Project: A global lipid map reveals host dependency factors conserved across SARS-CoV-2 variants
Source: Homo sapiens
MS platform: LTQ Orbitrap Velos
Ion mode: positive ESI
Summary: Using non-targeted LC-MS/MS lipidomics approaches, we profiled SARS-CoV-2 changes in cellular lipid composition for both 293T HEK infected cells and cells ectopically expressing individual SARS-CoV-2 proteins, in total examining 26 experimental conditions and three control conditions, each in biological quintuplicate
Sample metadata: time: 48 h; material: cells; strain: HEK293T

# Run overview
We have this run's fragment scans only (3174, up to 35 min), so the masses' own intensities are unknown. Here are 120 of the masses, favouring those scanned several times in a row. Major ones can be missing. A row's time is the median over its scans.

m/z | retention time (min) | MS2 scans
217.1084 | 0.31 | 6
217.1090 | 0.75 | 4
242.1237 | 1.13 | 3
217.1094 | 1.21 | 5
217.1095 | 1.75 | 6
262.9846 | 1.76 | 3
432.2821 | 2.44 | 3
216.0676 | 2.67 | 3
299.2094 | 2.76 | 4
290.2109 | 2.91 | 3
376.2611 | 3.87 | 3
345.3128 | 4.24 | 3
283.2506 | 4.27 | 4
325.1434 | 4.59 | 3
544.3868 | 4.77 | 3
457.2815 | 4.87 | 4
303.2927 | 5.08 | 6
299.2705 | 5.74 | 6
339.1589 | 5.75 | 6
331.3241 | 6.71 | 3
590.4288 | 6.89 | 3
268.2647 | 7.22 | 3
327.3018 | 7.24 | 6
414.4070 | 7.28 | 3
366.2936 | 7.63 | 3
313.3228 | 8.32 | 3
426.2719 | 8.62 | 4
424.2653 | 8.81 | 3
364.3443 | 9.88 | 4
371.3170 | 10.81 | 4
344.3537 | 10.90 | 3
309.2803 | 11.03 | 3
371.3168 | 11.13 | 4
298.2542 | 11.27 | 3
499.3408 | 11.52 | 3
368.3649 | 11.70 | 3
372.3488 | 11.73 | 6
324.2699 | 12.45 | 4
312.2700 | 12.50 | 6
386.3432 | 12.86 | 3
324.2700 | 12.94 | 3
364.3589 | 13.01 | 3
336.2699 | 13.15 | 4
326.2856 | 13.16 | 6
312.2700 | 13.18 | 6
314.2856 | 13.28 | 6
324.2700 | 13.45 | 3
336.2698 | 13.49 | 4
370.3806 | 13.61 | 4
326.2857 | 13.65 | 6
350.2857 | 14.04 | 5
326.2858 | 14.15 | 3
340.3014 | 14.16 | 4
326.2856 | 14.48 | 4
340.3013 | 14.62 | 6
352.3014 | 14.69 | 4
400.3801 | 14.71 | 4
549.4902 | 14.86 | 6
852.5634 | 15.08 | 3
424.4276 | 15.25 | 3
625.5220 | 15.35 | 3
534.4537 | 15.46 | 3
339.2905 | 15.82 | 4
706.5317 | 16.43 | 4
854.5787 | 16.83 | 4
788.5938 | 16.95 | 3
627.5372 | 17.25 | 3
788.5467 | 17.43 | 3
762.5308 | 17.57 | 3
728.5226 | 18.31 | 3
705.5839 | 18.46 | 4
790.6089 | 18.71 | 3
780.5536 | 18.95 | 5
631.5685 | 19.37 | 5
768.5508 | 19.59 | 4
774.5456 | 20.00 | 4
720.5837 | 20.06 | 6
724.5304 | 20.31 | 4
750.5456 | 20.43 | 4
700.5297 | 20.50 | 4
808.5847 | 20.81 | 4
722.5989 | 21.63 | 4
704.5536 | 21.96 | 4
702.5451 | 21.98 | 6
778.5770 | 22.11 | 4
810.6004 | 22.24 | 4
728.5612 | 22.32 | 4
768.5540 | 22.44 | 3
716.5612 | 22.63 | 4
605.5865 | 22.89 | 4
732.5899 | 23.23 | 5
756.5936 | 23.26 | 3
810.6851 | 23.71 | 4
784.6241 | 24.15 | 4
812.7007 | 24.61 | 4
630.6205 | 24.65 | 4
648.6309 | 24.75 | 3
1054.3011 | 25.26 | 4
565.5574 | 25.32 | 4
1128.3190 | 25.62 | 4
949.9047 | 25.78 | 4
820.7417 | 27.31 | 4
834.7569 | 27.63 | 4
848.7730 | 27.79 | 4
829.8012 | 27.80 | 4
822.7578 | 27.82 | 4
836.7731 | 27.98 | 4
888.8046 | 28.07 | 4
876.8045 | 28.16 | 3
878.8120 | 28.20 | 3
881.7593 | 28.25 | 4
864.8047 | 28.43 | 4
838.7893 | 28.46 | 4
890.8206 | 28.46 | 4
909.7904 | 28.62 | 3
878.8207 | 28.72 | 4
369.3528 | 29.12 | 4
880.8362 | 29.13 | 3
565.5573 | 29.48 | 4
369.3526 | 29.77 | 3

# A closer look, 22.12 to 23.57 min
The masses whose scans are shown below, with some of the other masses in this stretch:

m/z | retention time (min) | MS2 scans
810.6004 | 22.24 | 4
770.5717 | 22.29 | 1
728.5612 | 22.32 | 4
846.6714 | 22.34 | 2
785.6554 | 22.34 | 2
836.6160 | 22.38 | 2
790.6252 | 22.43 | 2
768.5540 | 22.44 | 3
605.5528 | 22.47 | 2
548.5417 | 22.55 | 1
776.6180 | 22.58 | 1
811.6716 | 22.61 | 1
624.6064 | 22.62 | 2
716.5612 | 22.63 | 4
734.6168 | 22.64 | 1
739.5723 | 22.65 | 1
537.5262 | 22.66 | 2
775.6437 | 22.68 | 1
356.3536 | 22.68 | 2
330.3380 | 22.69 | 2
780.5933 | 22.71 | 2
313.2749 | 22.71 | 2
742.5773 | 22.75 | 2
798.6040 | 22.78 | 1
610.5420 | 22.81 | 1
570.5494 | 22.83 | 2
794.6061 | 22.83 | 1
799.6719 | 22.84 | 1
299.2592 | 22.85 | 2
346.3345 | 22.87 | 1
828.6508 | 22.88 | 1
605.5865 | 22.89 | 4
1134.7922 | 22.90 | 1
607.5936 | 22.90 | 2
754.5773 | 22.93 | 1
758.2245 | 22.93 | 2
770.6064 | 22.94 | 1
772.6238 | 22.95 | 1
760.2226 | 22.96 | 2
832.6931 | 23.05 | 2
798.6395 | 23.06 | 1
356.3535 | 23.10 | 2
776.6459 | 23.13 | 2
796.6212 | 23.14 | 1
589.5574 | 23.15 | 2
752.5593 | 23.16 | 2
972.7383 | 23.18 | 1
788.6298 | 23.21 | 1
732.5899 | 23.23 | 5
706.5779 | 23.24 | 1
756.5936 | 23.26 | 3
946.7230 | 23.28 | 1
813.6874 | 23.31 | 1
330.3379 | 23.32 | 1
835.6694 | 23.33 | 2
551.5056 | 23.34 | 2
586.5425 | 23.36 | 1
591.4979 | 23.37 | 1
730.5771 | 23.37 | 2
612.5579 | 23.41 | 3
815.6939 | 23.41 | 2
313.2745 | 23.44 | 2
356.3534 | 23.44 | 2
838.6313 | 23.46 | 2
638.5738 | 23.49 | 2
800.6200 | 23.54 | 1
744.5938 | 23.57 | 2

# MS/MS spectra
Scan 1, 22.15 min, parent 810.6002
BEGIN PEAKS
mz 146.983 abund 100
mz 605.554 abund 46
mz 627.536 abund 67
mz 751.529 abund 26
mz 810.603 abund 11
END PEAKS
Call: The ion is C44H86NNaO8P+. A better scan would help confirm this.
Assigned peaks:
- 146.983 = C2H5NaO4P+
- 605.554 = C39H73O4+
- 751.529 = C41H77NaO8P+ (C3H9N lost)
- 810.603 = C44H86NNaO8P+ precursor

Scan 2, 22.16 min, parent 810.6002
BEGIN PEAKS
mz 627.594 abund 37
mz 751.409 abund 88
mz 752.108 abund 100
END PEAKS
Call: The ion is C44H86NNaO8P+. A better scan would help confirm this. Much of the strong signal is not assigned to this ion.

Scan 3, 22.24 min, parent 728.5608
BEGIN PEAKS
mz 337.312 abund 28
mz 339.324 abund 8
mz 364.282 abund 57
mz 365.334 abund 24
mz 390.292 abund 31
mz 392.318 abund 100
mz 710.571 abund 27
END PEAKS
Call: Probably PE 36:1, C41H80NO8P, as [M+H-H2O]+. A better scan would help confirm this.
Assigned peaks:
- 337.312 = C22H41O2+
- 392.318 = C24H42NO3+

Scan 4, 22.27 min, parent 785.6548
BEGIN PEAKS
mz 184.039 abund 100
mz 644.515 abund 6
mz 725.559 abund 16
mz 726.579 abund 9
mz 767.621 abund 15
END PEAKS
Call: Tentative composition C45H90N2O6P+. A better scan would help confirm this.

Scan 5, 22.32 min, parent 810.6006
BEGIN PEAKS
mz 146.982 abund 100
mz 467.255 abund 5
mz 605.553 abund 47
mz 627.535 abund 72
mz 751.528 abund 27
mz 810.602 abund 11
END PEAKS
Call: Tentative composition C44H86NNaO8P+. A better scan would help confirm this.
Assigned peaks:
- 146.982 = C2H5NaO4P+
- 467.255 = C23H41NaO6P+
- 605.553 = C39H73O4+
- 751.528 = C41H77NaO8P+ (C3H9N lost)
- 810.602 = C44H86NNaO8P+ precursor

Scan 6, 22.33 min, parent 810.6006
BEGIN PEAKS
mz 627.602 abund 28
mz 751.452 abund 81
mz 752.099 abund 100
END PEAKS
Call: Tentative composition C44H86NNaO8P+. A better scan would help confirm this. Much of the strong signal is not assigned to this ion.

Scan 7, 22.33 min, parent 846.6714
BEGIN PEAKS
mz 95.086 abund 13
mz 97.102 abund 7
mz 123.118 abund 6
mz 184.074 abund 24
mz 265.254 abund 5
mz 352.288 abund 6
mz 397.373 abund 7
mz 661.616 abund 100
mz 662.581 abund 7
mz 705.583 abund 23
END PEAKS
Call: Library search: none. Formula: undetermined. By mass alone: 123.118 C9H15+, 97.102 C7H13+, 95.086 C7H11+.

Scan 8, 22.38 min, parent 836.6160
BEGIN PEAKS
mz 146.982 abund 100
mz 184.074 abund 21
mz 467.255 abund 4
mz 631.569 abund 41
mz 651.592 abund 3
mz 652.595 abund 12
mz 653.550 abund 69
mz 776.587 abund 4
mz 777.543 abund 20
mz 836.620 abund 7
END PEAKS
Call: C46H88NNaO8P+; most likely C46H88NO8P as [M+Na]+. No structure assigned. A better scan would help confirm this.
Assigned peaks:
- 146.982 = C2H5NaO4P+
- 467.255 = C23H41NaO6P+
- 631.569 = C41H75O4+
- 777.543 = C43H79NaO8P+ (C3H9N lost)
- 836.620 = C46H88NNaO8P+ precursor

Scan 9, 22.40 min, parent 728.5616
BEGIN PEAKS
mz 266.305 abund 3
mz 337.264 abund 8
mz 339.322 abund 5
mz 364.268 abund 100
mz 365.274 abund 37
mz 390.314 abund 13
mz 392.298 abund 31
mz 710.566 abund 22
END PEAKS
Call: Tentative composition C41H79NO7P+.

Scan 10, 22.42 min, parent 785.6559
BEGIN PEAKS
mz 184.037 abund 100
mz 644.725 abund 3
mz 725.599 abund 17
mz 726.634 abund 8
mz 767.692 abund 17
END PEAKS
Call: Tentative composition C45H90N2O6P+. A better scan would help confirm this.

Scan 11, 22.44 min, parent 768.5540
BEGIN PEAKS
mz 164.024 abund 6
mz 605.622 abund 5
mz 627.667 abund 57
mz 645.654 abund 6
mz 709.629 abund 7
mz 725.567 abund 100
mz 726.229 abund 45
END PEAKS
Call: The ion is C41H80NNaO8P+. A better scan would help confirm this. Much of the strong signal is not assigned to this ion.

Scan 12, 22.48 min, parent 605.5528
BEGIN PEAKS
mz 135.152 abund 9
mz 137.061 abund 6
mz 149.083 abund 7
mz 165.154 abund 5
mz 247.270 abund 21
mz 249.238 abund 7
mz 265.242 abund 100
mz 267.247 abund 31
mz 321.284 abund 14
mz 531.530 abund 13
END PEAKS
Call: Tentative composition C39H73O4+. A better scan would help confirm this. Much of the strong signal is not assigned to this ion.

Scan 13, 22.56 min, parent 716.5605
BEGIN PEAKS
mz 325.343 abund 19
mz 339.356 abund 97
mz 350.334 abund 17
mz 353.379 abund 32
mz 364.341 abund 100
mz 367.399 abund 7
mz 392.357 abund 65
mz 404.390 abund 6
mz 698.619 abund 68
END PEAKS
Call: The ion is C40H79NO7P+. A better scan would help confirm this. Much of the strong signal is not assigned to this ion.

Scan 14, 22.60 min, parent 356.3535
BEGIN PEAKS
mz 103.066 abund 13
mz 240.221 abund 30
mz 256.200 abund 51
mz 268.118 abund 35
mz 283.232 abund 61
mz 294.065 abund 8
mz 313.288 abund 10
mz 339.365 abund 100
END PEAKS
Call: The ion is C22H46NO2+.

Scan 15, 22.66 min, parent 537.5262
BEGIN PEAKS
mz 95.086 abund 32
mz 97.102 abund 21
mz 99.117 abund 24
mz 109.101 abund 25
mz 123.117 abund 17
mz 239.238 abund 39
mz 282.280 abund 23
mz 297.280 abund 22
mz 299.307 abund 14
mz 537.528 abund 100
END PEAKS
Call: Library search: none. Candidate ion formulas, none certain: C35H69O3+, score 0.81. If right, neutral C35H68O3, [M+H]+. Assuming C35H69O3+: fragment formulas: 297.280 C19H37O2+, 239.238 C16H31O+, 123.117 C9H15+, 109.101 C8H13+, 99.117 C7H15+, 97.102 C7H13+, 95.086 C7H11+.

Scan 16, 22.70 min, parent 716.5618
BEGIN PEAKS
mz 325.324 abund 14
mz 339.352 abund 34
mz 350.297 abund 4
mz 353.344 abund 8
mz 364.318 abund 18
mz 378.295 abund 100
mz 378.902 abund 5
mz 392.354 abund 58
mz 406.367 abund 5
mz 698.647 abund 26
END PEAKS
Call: The ion is C40H79NO7P+. A better scan would help confirm this.

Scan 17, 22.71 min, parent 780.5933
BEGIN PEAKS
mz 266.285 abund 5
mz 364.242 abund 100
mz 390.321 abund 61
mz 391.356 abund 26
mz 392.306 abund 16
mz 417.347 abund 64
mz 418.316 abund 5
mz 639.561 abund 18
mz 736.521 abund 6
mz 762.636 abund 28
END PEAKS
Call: Tentative composition C45H83NO7P+.

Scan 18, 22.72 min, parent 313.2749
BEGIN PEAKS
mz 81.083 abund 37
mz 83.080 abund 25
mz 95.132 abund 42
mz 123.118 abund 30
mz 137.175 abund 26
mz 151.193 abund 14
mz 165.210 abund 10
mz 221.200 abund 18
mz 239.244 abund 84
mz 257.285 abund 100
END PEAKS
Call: Tentative composition C19H37O3+. Much of the strong signal is not assigned to this ion.

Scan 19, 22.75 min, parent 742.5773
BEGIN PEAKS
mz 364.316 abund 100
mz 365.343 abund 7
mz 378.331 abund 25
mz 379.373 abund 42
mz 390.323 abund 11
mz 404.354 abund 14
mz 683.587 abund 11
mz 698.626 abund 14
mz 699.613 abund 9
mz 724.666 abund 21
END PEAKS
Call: Tentative composition C42H81NO7P+.

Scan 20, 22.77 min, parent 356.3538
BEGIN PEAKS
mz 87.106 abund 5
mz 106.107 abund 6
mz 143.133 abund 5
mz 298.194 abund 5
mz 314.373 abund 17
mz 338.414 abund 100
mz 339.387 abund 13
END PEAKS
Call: The ion is C22H46NO2+. A better scan would help confirm this. Much of the strong signal is not assigned to this ion.

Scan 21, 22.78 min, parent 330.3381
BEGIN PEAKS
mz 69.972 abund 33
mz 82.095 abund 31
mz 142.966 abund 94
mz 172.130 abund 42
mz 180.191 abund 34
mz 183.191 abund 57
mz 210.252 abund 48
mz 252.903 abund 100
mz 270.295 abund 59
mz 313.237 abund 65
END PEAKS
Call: Tentative composition C20H44NO2+. Much of the strong signal is not assigned to this ion.

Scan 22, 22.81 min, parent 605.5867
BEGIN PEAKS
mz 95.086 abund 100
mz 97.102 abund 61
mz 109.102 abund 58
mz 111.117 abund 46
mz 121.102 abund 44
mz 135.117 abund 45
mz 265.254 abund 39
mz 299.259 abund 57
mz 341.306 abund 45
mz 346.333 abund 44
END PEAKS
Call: Likely inorganic or metal-containing ion. A better scan would help confirm this.

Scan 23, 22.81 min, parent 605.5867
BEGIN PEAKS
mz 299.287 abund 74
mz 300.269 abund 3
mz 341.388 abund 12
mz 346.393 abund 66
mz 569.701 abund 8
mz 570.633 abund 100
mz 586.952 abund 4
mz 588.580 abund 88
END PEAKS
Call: Likely inorganic or metal-containing ion.

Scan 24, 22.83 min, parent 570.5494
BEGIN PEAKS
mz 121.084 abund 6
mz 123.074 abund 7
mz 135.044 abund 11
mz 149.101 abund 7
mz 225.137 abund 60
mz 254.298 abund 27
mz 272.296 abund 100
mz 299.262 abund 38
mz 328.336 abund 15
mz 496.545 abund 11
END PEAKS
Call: Tentative composition C35H72NO4+. A better scan would help confirm this.

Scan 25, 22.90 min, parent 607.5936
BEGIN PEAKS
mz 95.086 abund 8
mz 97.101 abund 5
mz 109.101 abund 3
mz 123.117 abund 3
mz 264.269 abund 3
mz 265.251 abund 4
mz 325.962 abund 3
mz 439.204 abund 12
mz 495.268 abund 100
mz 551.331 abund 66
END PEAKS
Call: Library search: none. Formula: undetermined. By mass alone: 97.101 C7H13+, 95.086 C7H11+.

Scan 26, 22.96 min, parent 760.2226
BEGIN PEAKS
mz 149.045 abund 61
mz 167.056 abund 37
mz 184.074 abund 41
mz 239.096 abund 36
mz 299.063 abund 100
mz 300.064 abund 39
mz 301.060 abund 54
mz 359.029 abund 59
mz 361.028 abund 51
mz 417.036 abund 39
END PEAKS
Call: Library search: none. Formula: undetermined. By mass alone: 149.045 C5H9O5+.

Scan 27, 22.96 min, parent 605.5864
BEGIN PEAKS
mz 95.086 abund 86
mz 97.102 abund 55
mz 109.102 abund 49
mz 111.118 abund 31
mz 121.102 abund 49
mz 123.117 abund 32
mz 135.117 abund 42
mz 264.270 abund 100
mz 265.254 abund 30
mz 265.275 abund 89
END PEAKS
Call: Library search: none. Formula: undetermined. By mass alone: 135.117 C10H15+, 123.117 C9H15+, 121.102 C9H13+, 109.102 C8H13+, 97.102 C7H13+, 95.086 C7H11+.

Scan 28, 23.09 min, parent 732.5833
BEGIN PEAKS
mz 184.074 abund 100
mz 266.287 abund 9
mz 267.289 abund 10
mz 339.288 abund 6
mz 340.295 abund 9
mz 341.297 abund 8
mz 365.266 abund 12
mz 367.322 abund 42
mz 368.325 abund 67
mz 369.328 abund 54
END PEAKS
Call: Tentative composition C41H81NO7P+. What was isolated is the M+2 isotope of that ion.

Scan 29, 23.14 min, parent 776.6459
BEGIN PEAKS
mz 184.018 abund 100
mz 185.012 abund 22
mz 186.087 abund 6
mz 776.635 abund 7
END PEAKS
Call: Tentative composition C44H89NO7P+. What was isolated is the M+2 isotope of that ion.

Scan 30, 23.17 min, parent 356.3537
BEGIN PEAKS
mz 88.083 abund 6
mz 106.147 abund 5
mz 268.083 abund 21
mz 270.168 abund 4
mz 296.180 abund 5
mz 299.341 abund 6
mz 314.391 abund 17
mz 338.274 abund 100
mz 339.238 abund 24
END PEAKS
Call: Tentative composition C22H46NO2+. Much of the strong signal is not assigned to this ion.

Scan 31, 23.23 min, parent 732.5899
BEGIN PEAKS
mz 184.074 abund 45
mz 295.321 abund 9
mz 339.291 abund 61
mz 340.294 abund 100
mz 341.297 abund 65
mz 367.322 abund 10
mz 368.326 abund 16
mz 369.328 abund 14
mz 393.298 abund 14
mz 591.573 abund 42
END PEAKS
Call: Tentative composition C41H83NO7P+. Class: Glycerophospholipids.
Assigned peaks:
- 184.074 = C5H15NO4P+
- 339.291 = C21H39O3+
- 367.322 = C23H43O3+
- 591.573 = C39H75O3+

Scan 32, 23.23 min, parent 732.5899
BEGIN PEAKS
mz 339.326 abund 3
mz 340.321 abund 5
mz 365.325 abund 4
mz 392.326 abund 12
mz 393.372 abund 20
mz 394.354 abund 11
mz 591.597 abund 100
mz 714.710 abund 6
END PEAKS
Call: C41H83NO7P+; most likely C41H82NO7P as [M+H]+. No structure assigned. Class: Glycerophospholipids. A better scan would help confirm this.
Assigned peaks:
- 340.321 = C21H42NO2+

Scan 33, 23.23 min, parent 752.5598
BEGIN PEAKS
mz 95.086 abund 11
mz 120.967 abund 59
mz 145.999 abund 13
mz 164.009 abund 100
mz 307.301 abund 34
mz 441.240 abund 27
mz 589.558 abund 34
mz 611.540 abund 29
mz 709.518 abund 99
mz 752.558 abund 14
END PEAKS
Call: C41H80NNaO7P+; most likely C41H80NO7P as [M+Na]+. No structure assigned. A better scan would help confirm this.
Assigned peaks:
- 95.086 = C7H11+
- 145.999 = C2H6NNaO3P+
- 164.009 = C2H8NNaO4P+
- 307.301 = C21H39O+
- 441.240 = C21H39NaO6P+
- 589.558 = C39H73O3+
- 611.540 = C39H72NaO3+
- 709.518 = C39H75NaO7P+ (C2H5N lost)
- 752.558 = C41H80NNaO7P+ precursor

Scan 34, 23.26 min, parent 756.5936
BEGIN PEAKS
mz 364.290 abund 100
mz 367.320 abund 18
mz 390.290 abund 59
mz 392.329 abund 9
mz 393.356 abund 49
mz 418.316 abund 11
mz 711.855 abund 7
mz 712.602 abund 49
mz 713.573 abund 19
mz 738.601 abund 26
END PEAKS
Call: Tentative composition C43H83NO7P+. A better scan would help confirm this.
Assigned peaks:
- 712.602 = C42H83NO5P+ (CO2 lost)

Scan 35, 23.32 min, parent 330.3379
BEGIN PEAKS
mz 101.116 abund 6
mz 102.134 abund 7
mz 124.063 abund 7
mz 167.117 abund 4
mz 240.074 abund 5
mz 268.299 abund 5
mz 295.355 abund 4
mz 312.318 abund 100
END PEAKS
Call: Tentative composition C20H44NO2+. Much of the strong signal is not assigned to this ion.

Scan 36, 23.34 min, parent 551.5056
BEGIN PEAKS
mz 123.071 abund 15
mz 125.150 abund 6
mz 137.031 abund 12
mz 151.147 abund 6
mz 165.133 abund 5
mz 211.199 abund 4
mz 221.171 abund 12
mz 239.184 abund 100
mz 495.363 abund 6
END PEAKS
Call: The ion is C35H67O4+. A better scan would help confirm this. Much of the strong signal is not assigned to this ion.

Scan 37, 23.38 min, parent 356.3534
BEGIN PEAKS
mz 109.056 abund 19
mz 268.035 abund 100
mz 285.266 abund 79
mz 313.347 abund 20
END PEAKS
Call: The ion is C22H46NO2+. Much of the strong signal is not assigned to this ion.

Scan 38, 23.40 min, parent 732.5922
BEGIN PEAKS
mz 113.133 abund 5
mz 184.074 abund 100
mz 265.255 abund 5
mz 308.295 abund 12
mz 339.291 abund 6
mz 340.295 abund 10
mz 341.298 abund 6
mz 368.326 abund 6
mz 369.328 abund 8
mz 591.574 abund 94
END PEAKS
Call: Tentative composition C41H83NO7P+.
Assigned peaks:
- 113.133 = C8H17+
- 184.074 = C5H15NO4P+
- 308.295 = C20H38NO+
- 339.291 = C21H39O3+
- 591.574 = C39H75O3+

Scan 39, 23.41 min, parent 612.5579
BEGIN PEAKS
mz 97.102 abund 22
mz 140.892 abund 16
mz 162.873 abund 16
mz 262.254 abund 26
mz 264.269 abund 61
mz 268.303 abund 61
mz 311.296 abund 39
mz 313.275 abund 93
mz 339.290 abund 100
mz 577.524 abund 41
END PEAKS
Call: The ion is C37H74NO5+. A better scan would help confirm this.
Assigned peaks:
- 97.102 = C7H13+
- 262.254 = C18H32N+
- 264.269 = C18H34N+
- 311.296 = C20H39O2+
- 313.275 = C19H37O3+
- 339.290 = C21H39O3+

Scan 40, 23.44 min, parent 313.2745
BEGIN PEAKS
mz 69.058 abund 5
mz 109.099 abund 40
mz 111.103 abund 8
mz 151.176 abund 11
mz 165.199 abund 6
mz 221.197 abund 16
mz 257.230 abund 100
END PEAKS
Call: Tentative composition C19H37O3+. A better scan would help confirm this. Much of the strong signal is not assigned to this ion.

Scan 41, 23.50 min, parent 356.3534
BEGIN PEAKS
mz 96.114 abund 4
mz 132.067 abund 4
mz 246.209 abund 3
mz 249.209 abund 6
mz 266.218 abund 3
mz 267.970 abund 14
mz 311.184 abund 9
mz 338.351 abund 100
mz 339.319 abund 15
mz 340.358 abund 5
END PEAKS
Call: The ion is C22H46NO2+. Much of the strong signal is not assigned to this ion.

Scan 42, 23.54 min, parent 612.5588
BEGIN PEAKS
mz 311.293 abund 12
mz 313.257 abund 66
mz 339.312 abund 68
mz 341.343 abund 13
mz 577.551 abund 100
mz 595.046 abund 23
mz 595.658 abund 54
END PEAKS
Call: Tentative composition C37H74NO5+. Much of the strong signal is not assigned to this ion.

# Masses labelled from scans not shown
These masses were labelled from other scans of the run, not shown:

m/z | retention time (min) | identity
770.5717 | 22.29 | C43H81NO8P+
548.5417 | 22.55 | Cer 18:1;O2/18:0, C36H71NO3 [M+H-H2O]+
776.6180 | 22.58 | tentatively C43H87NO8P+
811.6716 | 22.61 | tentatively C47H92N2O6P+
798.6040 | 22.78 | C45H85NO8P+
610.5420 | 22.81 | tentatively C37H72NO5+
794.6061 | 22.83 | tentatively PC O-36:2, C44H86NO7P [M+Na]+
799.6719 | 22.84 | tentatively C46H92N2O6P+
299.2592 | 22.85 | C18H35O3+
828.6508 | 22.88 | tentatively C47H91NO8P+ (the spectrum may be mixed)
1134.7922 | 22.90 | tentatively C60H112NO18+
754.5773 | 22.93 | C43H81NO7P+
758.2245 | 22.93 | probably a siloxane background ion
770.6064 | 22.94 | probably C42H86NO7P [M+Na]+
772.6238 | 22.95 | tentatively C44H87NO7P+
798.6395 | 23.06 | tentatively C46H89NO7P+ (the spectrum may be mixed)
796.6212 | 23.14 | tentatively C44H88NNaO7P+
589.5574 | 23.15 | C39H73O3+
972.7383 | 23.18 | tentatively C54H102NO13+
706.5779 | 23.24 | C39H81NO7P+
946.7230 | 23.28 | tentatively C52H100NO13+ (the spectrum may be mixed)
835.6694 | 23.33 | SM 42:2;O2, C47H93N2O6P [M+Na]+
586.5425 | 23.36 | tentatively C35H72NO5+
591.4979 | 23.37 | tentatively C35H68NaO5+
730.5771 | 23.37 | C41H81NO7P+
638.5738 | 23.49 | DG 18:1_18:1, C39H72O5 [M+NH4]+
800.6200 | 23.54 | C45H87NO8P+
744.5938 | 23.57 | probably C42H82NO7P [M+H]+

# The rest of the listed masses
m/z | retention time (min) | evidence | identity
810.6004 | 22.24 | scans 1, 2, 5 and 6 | probably C44H86NNaO8P+
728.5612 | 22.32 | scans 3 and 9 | likely PE 36:1, C41H80NO8P [M+H-H2O]+
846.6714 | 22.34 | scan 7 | unlabelled
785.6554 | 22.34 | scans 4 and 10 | tentatively C45H90N2O6P+
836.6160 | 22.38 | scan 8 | probably C46H88NO8P [M+Na]+
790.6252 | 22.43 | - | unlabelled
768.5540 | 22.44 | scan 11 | probably C41H80NNaO8P+ (the spectrum may be mixed)
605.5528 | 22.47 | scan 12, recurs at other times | tentatively C39H73O4+ (the spectrum may be mixed) (perhaps background, or a peak's tail)
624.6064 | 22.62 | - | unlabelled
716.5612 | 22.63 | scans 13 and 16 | probably C40H79NO7P+ (the spectrum may be mixed)
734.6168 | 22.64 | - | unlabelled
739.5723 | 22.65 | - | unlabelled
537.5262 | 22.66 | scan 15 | unlabelled
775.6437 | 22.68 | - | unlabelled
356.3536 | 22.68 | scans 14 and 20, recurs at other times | probably C22H46NO2+ (perhaps background, or a peak's tail)
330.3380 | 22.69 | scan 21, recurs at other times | tentatively C20H44NO2+ (the spectrum may be mixed) (perhaps background, or a peak's tail)
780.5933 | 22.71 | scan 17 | tentatively C45H83NO7P+
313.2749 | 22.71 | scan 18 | tentatively C19H37O3+ (the spectrum may be mixed)
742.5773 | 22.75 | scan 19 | tentatively C42H81NO7P+
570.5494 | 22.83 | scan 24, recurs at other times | tentatively C35H72NO4+ (perhaps background, or a peak's tail)
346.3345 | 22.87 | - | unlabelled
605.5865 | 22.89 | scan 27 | unlabelled
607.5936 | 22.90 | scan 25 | unlabelled
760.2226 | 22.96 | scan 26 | unlabelled
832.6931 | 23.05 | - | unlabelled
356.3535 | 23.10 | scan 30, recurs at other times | tentatively C22H46NO2+ (the spectrum may be mixed) (perhaps background, or a peak's tail)
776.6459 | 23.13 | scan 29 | perhaps an isotope peak of C44H89NO7P+
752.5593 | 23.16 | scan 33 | probably C41H80NO7P [M+Na]+
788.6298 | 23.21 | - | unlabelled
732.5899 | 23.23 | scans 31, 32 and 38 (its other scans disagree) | probably C41H82NO7P [M+H]+
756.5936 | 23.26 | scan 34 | tentatively C43H83NO7P+
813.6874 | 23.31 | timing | probably [M+H]+ of the molecule that gives 835.6694 (SM 42:2;O2)
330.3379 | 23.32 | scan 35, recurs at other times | tentatively C20H44NO2+ (the spectrum may be mixed) (perhaps background, or a peak's tail)
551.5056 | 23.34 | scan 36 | probably C35H67O4+ (the spectrum may be mixed)
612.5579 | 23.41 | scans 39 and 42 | probably C37H74NO5+
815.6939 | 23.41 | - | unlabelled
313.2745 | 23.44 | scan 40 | tentatively C19H37O3+ (the spectrum may be mixed)
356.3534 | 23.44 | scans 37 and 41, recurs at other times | probably C22H46NO2+ (the spectrum may be mixed) (perhaps background, or a peak's tail)
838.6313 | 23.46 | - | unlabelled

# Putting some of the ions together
- At 23.33 min, 2 masses probably come from one molecule, SM 42:2;O2 (C47H93N2O6P): 835.6694 [M+Na]+ and 813.6874 [M+H]+.